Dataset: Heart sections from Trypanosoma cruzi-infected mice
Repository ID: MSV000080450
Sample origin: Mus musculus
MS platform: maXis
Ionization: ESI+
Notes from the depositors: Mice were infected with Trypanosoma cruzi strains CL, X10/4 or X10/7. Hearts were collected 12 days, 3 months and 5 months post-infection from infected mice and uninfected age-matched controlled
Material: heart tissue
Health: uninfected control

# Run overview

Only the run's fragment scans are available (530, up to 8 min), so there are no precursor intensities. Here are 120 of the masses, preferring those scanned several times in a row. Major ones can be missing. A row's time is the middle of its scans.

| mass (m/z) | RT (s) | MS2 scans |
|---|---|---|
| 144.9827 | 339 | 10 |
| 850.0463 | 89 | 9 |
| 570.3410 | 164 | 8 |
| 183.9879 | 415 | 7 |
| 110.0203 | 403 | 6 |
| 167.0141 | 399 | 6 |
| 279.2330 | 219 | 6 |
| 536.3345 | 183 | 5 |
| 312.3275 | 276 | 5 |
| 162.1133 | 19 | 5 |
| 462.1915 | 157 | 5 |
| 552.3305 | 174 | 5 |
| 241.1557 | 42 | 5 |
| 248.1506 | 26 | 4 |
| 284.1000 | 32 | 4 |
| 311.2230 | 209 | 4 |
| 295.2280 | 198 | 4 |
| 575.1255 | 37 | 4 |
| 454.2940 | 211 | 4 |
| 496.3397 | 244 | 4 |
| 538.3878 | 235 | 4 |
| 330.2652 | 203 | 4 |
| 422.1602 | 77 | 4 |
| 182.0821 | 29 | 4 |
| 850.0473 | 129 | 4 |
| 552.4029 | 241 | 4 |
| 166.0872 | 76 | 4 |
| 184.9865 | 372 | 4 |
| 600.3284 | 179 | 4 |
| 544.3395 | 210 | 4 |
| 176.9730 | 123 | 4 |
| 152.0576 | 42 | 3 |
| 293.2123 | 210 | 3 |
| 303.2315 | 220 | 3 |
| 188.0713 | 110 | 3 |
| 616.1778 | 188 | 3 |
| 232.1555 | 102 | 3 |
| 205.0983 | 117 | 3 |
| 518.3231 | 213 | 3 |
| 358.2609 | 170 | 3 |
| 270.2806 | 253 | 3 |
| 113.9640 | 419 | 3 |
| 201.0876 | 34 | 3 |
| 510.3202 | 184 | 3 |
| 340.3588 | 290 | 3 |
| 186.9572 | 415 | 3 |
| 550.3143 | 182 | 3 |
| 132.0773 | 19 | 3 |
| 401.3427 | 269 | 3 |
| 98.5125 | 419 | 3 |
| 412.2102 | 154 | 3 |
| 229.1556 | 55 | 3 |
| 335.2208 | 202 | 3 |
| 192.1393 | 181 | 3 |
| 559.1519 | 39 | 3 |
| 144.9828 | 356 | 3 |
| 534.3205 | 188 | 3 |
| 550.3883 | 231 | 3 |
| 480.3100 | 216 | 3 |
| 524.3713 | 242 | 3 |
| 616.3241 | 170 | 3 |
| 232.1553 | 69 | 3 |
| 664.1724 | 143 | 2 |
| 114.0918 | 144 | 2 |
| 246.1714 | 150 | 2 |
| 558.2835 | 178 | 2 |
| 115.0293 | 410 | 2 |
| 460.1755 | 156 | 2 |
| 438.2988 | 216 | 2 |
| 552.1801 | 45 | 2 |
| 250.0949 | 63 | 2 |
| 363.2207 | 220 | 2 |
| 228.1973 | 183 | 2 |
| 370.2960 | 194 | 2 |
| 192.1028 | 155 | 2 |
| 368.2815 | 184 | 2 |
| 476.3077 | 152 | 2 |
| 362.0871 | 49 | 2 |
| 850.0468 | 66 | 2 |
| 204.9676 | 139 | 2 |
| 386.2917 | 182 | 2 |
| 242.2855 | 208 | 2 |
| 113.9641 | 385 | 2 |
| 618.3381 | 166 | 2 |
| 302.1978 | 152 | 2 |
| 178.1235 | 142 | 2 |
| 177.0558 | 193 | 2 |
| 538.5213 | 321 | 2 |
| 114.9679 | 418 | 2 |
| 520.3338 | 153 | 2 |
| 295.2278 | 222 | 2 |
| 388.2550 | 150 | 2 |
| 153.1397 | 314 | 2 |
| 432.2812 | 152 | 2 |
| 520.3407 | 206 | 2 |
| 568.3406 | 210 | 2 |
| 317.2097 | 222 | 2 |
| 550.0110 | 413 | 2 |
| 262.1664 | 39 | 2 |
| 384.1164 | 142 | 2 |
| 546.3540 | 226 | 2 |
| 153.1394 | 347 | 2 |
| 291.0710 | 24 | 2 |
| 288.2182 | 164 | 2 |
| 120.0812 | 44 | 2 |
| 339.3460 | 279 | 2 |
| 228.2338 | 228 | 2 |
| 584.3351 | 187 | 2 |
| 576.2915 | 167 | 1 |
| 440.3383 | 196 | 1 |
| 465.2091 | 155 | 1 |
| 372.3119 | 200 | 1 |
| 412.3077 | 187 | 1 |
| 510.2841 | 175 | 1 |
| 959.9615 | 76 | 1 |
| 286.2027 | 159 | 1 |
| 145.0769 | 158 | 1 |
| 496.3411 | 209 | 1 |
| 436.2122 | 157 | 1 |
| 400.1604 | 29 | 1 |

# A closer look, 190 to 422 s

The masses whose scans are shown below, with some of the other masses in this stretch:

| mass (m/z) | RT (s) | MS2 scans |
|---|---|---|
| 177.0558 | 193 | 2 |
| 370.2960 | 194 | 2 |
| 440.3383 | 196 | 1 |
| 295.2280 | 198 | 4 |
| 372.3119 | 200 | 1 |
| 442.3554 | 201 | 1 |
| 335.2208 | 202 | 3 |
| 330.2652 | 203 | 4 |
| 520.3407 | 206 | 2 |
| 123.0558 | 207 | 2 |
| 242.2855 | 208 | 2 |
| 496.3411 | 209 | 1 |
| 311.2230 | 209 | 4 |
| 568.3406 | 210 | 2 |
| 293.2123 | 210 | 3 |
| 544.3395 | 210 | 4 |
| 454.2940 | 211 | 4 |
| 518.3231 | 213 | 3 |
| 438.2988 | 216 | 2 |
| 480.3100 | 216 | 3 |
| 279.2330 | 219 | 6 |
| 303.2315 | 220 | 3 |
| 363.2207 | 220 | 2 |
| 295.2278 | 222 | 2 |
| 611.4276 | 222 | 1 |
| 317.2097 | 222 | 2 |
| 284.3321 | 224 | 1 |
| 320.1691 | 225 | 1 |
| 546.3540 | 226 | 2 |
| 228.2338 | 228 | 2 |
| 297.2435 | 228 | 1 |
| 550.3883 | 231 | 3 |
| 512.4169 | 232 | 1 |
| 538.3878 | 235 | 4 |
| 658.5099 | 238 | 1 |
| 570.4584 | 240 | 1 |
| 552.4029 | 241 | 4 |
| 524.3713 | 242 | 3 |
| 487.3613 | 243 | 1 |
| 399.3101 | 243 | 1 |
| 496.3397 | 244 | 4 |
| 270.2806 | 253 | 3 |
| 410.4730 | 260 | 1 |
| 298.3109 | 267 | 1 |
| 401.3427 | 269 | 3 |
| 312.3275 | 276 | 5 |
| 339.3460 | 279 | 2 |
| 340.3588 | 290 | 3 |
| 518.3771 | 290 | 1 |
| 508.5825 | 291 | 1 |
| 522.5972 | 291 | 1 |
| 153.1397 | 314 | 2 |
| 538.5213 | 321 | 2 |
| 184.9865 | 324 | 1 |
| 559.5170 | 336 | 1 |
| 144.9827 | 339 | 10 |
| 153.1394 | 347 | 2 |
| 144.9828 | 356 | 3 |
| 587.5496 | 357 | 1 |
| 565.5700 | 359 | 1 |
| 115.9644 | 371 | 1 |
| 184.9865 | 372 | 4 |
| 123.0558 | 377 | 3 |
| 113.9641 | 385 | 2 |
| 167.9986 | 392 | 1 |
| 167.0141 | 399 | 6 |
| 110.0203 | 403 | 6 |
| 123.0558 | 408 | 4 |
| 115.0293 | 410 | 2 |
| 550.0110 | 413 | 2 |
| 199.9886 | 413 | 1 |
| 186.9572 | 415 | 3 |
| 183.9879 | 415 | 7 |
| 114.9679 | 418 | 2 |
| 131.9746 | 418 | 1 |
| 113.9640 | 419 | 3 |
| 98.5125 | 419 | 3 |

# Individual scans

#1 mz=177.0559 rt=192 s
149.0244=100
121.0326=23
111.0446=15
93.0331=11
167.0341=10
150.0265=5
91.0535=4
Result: Tentatively Monoethyl phthalate, CCOC(=O)c1ccccc1C(=O)O (C10H10O4, [M+H-H2O]+). A better scan would help confirm this.
Peak formulas, by exact mass: 149.0244 C8H5O3+ | 111.0446 C6H7O2+ | 93.0331 C6H5O+
Structure candidates for C10H10O4 [M+H-H2O]+, most likely first: 53% Monoethyl phthalate, CCOC(=O)c1ccccc1C(=O)O | 47% none of these

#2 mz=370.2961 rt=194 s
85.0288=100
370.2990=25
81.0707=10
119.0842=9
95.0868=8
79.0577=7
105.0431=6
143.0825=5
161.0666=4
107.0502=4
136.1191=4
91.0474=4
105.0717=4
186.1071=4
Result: Ion formula C21H40NO4+; adduct and structure open.
Peak formulas, by exact mass: 370.2990 C21H40NO4+ (precursor) | 107.0502 C7H7O+ | 95.0868 C7H11+ | 85.0288 C4H5O2+ | 81.0707 C6H9+

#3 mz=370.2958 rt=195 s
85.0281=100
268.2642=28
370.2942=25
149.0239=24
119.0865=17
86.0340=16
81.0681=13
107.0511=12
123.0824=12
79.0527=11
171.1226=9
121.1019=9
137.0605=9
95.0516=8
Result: Best ion formula, uncertain: C21H40NO4+.
Peak formulas, by exact mass: 370.2942 C21H40NO4+ (precursor) | 268.2642 C17H34NO+ | 137.0605 C8H9O2+ | 121.1019 C9H13+ | 119.0865 C9H11+ | 85.0281 C4H5O2+

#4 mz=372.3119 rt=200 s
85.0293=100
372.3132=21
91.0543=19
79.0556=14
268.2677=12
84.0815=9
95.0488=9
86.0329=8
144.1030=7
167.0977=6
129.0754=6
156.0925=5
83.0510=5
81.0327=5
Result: Best ion formula, uncertain: C21H42NO4+.
Peak formulas, by exact mass: 372.3132 C21H42NO4+ (precursor) | 144.1030 C7H14NO2+ | 95.0488 C6H7O+ | 91.0543 C7H7+ | 85.0293 C4H5O2+ | 84.0815 C5H10N+ | 81.0327 C5H5O+ | 79.0556 C6H7+

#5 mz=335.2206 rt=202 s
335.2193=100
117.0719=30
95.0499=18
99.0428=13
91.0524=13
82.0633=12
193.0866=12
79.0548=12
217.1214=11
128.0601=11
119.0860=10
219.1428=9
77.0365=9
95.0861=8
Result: Ion formula C18H32NaO4+; adduct and structure open. Another ion of the same compound would help confirm this.

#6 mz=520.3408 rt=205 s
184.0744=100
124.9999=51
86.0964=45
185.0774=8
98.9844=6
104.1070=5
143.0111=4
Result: Lipid: LPC 18:2 (C26H50NO7P, [M+H]+). Double-bond position and branching are not determined.
Peak formulas, by exact mass: 184.0744 C5H15NO4P+ | 124.9999 C2H6O4P+ | 104.1070 C5H14NO+ | 98.9844 H4O4P+ | 86.0964 C5H12N+

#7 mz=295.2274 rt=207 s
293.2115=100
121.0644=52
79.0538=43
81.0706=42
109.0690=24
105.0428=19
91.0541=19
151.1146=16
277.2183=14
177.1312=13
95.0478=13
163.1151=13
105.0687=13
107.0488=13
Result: C18H31O3+; most likely C18H30O3 as [M+H]+. No structure assigned.

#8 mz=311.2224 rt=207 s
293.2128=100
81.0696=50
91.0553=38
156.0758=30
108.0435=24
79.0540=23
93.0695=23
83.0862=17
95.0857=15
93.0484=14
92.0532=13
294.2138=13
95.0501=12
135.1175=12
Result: C18H31O4+; most likely C18H30O4 as [M+H]+. No structure assigned.
Peak formulas, by exact mass: 293.2128 C18H29O3+ | 135.1175 C10H15+ | 95.0857 C7H11+ | 95.0501 C6H7O+ | 93.0695 C7H9+ | 91.0553 C7H7+ | 83.0862 C6H11+ | 81.0696 C6H9+ | 79.0540 C6H7+

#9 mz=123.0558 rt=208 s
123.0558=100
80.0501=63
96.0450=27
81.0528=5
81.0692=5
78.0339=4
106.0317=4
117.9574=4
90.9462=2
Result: [M+H]+ of C6H6N2O, probably Nicotinamide, NC(=O)c1cccnc1.
Peak formulas, by exact mass: 123.0558 C6H7N2O+ (precursor) | 96.0450 C5H6NO+ | 80.0501 C5H6N+ | 78.0339 C5H4N+
Structure candidates for C6H6N2O [M+H]+, most likely first: 89% Nicotinamide, NC(=O)c1cccnc1 | 11% none of these

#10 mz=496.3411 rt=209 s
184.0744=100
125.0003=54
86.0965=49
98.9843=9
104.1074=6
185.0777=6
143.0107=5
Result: Level 3: LPC 16:0 | C24H50NO7P | [M+H]+.
Peak formulas, by exact mass: 184.0744 C5H15NO4P+ | 143.0107 C2H8O5P+ | 125.0003 C2H6O4P+ | 104.1074 C5H14NO+ | 98.9843 H4O4P+ | 86.0965 C5H12N+

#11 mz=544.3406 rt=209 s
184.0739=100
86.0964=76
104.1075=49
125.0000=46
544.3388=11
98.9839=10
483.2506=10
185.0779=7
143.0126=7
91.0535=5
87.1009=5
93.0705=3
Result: [M+H]+ of LPC 20:4, C28H50NO7P (rule-based lipid annotation). The chain is known only by its carbons and double bonds.
Peak formulas, by exact mass: 544.3388 C28H51NO7P+ (precursor) | 184.0739 C5H15NO4P+ | 125.0000 C2H6O4P+ | 104.1075 C5H14NO+ | 98.9839 H4O4P+ | 91.0535 C7H7+ | 86.0964 C5H12N+

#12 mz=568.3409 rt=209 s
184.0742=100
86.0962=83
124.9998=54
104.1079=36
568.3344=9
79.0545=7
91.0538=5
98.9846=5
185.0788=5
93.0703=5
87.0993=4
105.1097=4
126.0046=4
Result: Lipid: LPC 22:6 (C30H50NO7P, [M+H]+).
Peak formulas, by exact mass: 568.3344 C30H51NO7P+ (precursor) | 184.0742 C5H15NO4P+ | 124.9998 C2H6O4P+ | 104.1079 C5H14NO+ | 98.9846 H4O4P+ | 93.0703 C7H9+ | 91.0538 C7H7+ | 86.0962 C5H12N+ | 79.0545 C6H7+

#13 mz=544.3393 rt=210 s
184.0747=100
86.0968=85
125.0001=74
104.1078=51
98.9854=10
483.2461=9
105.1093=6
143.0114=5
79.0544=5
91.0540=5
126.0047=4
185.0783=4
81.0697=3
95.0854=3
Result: Fragments are those of a lysophosphatidylcholine. Mass fits LPC 20:4, C28H50NO7P, as [M+H]+.
Peak formulas, by exact mass: 143.0114 C2H8O5P+ | 125.0001 C2H6O4P+ | 104.1078 C5H14NO+ | 98.9854 H4O4P+ | 91.0540 C7H7+ | 86.0968 C5H12N+ | 79.0544 C6H7+

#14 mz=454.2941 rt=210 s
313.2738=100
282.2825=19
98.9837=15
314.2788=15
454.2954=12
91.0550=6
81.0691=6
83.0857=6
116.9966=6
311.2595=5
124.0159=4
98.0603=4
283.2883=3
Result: [M+H]+ of LPE 16:0, C21H44NO7P (rule-based lipid annotation).
Peak formulas, by exact mass: 454.2954 C21H45NO7P+ (precursor) | 313.2738 C19H37O3+ | 311.2595 C19H35O3+ | 124.0159 C2H7NO3P+ | 98.9837 H4O4P+ | 98.0603 C5H8NO+ | 91.0550 C7H7+ | 83.0857 C6H11+ | 81.0691 C6H9+

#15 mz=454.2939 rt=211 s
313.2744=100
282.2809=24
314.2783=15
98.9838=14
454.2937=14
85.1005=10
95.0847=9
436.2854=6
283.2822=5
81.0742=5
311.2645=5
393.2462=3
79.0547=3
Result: Lipid: LPE 16:0 (C21H44NO7P, [M+H]+).
Peak formulas, by exact mass: 454.2937 C21H45NO7P+ (precursor) | 436.2854 C21H43NO6P+ | 313.2744 C19H37O3+ | 282.2809 C18H36NO+ | 98.9838 H4O4P+ | 95.0847 C7H11+ | 85.1005 C6H13+

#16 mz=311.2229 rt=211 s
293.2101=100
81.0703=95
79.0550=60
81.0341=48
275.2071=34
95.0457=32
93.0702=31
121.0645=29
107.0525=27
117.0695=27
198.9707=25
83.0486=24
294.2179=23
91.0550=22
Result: Ion formula C18H31O4+; adduct and structure open.
Peak formulas, by exact mass: 294.2179 C18H30O3+• | 293.2101 C18H29O3+ | 121.0645 C8H9O+ | 117.0695 C9H9+ | 93.0702 C7H9+ | 91.0550 C7H7+ | 83.0486 C5H7O+ | 81.0703 C6H9+ | 81.0341 C5H5O+ | 79.0550 C6H7+

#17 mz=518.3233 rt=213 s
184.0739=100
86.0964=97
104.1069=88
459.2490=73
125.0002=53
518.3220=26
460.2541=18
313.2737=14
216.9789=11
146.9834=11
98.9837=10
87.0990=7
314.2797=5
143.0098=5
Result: Elutes with scan 10, and together they fit one molecule, C24H50NO7P, as [M+H]+ there and [M+Na]+ here. That would make the ion C24H50NNaO7P+.
Peak formulas, by exact mass: 518.3220 C24H50NNaO7P+ (precursor) | 459.2490 C21H41NaO7P+ | 313.2737 C19H37O3+ | 104.1069 C5H14NO+ | 86.0964 C5H12N+

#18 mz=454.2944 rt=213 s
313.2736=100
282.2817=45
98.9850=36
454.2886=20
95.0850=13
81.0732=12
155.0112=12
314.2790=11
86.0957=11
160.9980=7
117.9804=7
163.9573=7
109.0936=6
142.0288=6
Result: [M+H]+ of LPE 16:0, C21H44NO7P (rule-based lipid annotation).
Peak formulas, by exact mass: 454.2886 C21H45NO7P+ (precursor) | 313.2736 C19H37O3+ | 282.2817 C18H36NO+ | 155.0112 C3H8O5P+ | 98.9850 H4O4P+ | 95.0850 C7H11+

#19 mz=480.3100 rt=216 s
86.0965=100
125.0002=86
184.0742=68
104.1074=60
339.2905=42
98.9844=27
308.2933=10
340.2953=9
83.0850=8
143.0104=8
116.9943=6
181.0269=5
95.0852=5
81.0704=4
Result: Ion formula C23H47NO7P+; adduct and structure open. Class: Glycerophospholipids.
Peak formulas, by exact mass: 339.2905 C21H39O3+ | 308.2933 C20H38NO+ | 184.0742 C5H15NO4P+ | 181.0269 C5H10O5P+ | 143.0104 C2H8O5P+ | 125.0002 C2H6O4P+ | 104.1074 C5H14NO+ | 98.9844 H4O4P+ | 95.0852 C7H11+ | 86.0965 C5H12N+ | 83.0850 C6H11+ | 81.0704 C6H9+

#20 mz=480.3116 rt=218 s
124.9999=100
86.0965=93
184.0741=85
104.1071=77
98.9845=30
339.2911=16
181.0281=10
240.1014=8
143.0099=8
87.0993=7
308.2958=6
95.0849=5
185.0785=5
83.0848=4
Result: Ion formula C23H47NO7P+; adduct and structure open.
Peak formulas, by exact mass: 339.2911 C21H39O3+ | 308.2958 C20H38NO+ | 184.0741 C5H15NO4P+ | 143.0099 C2H8O5P+ | 124.9999 C2H6O4P+ | 104.1071 C5H14NO+ | 98.9845 H4O4P+ | 95.0849 C7H11+ | 86.0965 C5H12N+ | 83.0848 C6H11+

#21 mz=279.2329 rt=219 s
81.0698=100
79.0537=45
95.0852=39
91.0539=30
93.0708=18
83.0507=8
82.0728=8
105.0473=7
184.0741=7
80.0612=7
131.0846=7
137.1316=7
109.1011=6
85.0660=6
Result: Ion formula C18H31O2+; adduct and structure open.
Peak formulas, by exact mass: 137.1316 C10H17+ | 131.0846 C10H11+ | 109.1011 C8H13+ | 95.0852 C7H11+ | 93.0708 C7H9+ | 91.0539 C7H7+ | 85.0660 C5H9O+ | 81.0698 C6H9+ | 79.0537 C6H7+

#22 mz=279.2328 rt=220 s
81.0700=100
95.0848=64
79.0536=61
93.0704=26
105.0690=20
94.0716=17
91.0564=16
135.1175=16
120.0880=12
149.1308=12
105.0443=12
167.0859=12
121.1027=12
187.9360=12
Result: Ion formula C18H31O2+; adduct and structure open.
Peak formulas, by exact mass: 135.1175 C10H15+ | 121.1027 C9H13+ | 105.0690 C8H9+ | 95.0848 C7H11+ | 93.0704 C7H9+ | 81.0700 C6H9+ | 79.0536 C6H7+

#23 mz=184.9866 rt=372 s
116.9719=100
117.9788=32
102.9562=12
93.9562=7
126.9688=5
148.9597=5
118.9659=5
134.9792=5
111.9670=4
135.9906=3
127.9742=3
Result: Reads as inorganic or metal-containing ion.

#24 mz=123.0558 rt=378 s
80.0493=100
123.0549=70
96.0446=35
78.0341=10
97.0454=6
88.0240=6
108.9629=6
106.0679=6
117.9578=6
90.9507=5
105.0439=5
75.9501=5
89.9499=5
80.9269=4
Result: [M+H]+ of C6H6N2O, probably Nicotinamide, NC(=O)c1cccnc1. A better scan would help confirm this.
Peak formulas, by exact mass: 123.0549 C6H7N2O+ (precursor) | 105.0439 C6H5N2+ | 96.0446 C5H6NO+ | 80.0493 C5H6N+ | 78.0341 C5H4N+
Structure candidates for C6H6N2O [M+H]+, most likely first: 81% Nicotinamide, NC(=O)c1cccnc1 | 19% none of these

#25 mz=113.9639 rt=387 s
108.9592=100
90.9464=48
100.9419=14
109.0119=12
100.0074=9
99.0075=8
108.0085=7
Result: Reads as inorganic or metal-containing ion.

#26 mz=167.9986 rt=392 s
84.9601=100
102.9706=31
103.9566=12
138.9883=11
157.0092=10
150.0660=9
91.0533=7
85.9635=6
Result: Reads as inorganic or metal-containing ion. A better scan would help confirm this.

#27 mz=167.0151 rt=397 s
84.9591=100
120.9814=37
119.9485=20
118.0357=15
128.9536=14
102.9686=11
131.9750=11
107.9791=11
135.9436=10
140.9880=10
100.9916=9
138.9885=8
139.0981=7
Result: Reads as inorganic or metal-containing ion. A better scan would help confirm this.

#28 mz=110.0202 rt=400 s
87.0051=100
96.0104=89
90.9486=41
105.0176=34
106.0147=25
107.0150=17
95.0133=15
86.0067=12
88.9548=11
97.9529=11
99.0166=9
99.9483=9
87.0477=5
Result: Reads as inorganic or metal-containing ion. A better scan would help confirm this.

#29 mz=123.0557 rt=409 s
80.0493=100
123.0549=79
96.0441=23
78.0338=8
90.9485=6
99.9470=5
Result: [M+H]+ of C6H6N2O, probably Nicotinamide, NC(=O)c1cccnc1.
Peak formulas, by exact mass: 123.0549 C6H7N2O+ (precursor) | 96.0441 C5H6NO+ | 80.0493 C5H6N+ | 78.0338 C5H4N+
Structure candidates for C6H6N2O [M+H]+, most likely first: 85% Nicotinamide, NC(=O)c1cccnc1 | 15% none of these

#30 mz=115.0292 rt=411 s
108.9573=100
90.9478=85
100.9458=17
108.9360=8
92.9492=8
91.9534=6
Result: Reads as inorganic or metal-containing ion.

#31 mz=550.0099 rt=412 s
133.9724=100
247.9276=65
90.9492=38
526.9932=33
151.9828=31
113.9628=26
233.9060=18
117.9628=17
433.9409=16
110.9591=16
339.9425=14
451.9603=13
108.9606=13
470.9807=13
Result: Reads as inorganic or metal-containing ion. A better scan would help confirm this.

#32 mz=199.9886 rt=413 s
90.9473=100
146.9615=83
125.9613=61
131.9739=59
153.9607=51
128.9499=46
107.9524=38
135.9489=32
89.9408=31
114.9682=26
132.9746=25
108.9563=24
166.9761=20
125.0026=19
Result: Reads as inorganic or metal-containing ion. A better scan would help confirm this.

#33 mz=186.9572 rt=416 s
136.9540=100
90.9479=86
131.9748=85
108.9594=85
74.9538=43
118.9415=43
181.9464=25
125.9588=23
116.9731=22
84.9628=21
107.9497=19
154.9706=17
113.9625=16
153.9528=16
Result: Reads as inorganic or metal-containing ion.

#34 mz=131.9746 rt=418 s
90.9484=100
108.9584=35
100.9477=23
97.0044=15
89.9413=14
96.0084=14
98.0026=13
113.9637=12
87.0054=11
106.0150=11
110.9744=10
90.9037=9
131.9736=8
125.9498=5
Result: Reads as inorganic or metal-containing ion.

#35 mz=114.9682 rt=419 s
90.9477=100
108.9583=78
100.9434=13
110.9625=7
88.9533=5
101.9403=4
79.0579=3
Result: Reads as inorganic or metal-containing ion.

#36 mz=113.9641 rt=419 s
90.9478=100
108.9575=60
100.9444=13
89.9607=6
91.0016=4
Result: Reads as inorganic or metal-containing ion.

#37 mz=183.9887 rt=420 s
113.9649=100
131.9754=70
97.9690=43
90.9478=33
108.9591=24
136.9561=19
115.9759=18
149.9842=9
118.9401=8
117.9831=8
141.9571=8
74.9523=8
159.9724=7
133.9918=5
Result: Reads as inorganic or metal-containing ion.

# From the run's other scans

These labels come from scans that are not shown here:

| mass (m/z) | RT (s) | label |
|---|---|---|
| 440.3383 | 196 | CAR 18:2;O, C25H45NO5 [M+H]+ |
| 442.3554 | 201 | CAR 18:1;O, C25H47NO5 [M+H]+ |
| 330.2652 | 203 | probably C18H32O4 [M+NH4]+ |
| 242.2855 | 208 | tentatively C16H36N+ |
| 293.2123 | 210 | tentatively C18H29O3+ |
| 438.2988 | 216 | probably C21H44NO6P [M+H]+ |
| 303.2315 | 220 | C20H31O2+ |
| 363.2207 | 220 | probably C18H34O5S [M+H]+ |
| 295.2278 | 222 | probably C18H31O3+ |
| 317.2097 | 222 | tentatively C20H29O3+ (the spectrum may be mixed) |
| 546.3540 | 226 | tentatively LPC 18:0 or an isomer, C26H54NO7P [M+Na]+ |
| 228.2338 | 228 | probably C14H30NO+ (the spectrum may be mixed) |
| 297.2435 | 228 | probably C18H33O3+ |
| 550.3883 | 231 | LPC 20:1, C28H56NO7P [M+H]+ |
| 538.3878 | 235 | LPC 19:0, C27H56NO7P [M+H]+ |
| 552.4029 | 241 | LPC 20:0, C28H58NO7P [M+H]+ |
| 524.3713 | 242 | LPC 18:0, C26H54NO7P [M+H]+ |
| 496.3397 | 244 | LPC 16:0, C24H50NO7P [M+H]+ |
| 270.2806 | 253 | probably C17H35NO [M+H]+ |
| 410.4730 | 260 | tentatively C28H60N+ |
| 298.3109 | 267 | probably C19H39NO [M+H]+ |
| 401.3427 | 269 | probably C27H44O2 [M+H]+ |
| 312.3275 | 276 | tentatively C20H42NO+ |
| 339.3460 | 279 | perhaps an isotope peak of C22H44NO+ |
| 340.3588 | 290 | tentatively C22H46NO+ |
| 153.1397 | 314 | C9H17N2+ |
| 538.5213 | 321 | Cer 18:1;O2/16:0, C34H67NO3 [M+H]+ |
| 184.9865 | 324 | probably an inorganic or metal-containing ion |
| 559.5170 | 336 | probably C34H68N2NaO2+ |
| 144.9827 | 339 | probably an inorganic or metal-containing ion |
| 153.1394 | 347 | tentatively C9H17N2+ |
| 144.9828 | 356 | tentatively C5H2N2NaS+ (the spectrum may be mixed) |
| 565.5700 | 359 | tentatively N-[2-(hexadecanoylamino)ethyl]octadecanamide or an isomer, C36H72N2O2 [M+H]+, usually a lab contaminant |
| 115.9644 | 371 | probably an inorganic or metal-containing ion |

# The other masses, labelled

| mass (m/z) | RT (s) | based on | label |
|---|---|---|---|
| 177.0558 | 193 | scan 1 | tentatively Monoethyl phthalate, C10H10O4 [M+H-H2O]+, usually a lab contaminant |
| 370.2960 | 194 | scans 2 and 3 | C21H40NO4+ |
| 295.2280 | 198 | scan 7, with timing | probably [M+H-H2O]+ of the molecule that gives 330.2652 (C18H32O4) |
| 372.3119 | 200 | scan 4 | tentatively C21H42NO4+ |
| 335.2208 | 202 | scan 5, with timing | probably [M+Na]+ of the molecule that gives 330.2652 (C18H32O4) |
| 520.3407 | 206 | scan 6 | LPC 18:2, C26H50NO7P [M+H]+ |
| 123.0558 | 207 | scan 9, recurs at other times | likely Nicotinamide, C6H6N2O [M+H]+ (perhaps background, or a peak's tail) |
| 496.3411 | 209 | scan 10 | LPC 16:0, C24H50NO7P [M+H]+ |
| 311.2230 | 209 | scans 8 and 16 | probably C18H30O4 [M+H]+ |
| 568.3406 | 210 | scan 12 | LPC 22:6, C30H50NO7P [M+H]+ |
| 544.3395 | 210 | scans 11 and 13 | LPC 20:4, C28H50NO7P [M+H]+ |
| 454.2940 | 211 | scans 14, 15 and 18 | LPE 16:0, C21H44NO7P [M+H]+ |
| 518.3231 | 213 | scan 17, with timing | probably [M+Na]+ of the molecule that gives 496.3411 (LPC 16:0) |
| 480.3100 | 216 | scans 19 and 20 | C23H47NO7P+ |
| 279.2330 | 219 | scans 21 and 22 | C18H31O2+ |
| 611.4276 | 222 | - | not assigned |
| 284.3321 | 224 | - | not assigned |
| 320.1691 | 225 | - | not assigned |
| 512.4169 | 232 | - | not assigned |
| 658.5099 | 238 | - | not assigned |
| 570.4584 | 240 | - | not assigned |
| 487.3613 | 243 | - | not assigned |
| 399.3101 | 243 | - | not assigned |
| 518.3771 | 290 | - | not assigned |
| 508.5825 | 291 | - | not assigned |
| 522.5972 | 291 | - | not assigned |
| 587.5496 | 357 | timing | probably [M+Na]+ of the molecule that gives 565.5700 (tentatively N-[2-(hexadecanoylamino)ethyl]octadecanamide or an isomer), usually a lab contaminant |
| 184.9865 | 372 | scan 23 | probably an inorganic or metal-containing ion |
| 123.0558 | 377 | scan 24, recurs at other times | likely Nicotinamide, C6H6N2O [M+H]+ (perhaps background, or a peak's tail) |
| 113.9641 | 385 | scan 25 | probably an inorganic or metal-containing ion |
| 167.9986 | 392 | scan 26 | probably an inorganic or metal-containing ion |
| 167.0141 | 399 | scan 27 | probably an inorganic or metal-containing ion |
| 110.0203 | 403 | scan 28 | probably an inorganic or metal-containing ion |
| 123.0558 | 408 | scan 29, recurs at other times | likely Nicotinamide, C6H6N2O [M+H]+ (perhaps background, or a peak's tail) |
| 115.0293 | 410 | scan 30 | probably an inorganic or metal-containing ion |
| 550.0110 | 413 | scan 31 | probably an inorganic or metal-containing ion |
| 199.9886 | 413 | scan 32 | probably an inorganic or metal-containing ion |
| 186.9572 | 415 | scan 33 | probably an inorganic or metal-containing ion |
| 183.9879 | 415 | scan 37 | probably an inorganic or metal-containing ion |
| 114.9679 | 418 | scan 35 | probably an inorganic or metal-containing ion |
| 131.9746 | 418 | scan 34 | probably an inorganic or metal-containing ion |
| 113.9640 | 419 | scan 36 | probably an inorganic or metal-containing ion |
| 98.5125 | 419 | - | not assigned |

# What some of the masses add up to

- At 203 s, 3 masses probably come from one molecule, C18H32O4: 330.2652 [M+NH4]+, 335.2208 [M+Na]+ and 295.2280 [M+H-H2O]+.
- At 209 s, 2 masses probably come from one molecule, LPC 16:0 (C24H50NO7P): 496.3411 [M+H]+ and 518.3231 [M+Na]+.
- At 359 s, 2 masses probably come from one molecule, tentatively N-[2-(hexadecanoylamino)ethyl]octadecanamide or an isomer (C36H72N2O2), usually a lab contaminant: 565.5700 [M+H]+ and 587.5496 [M+Na]+.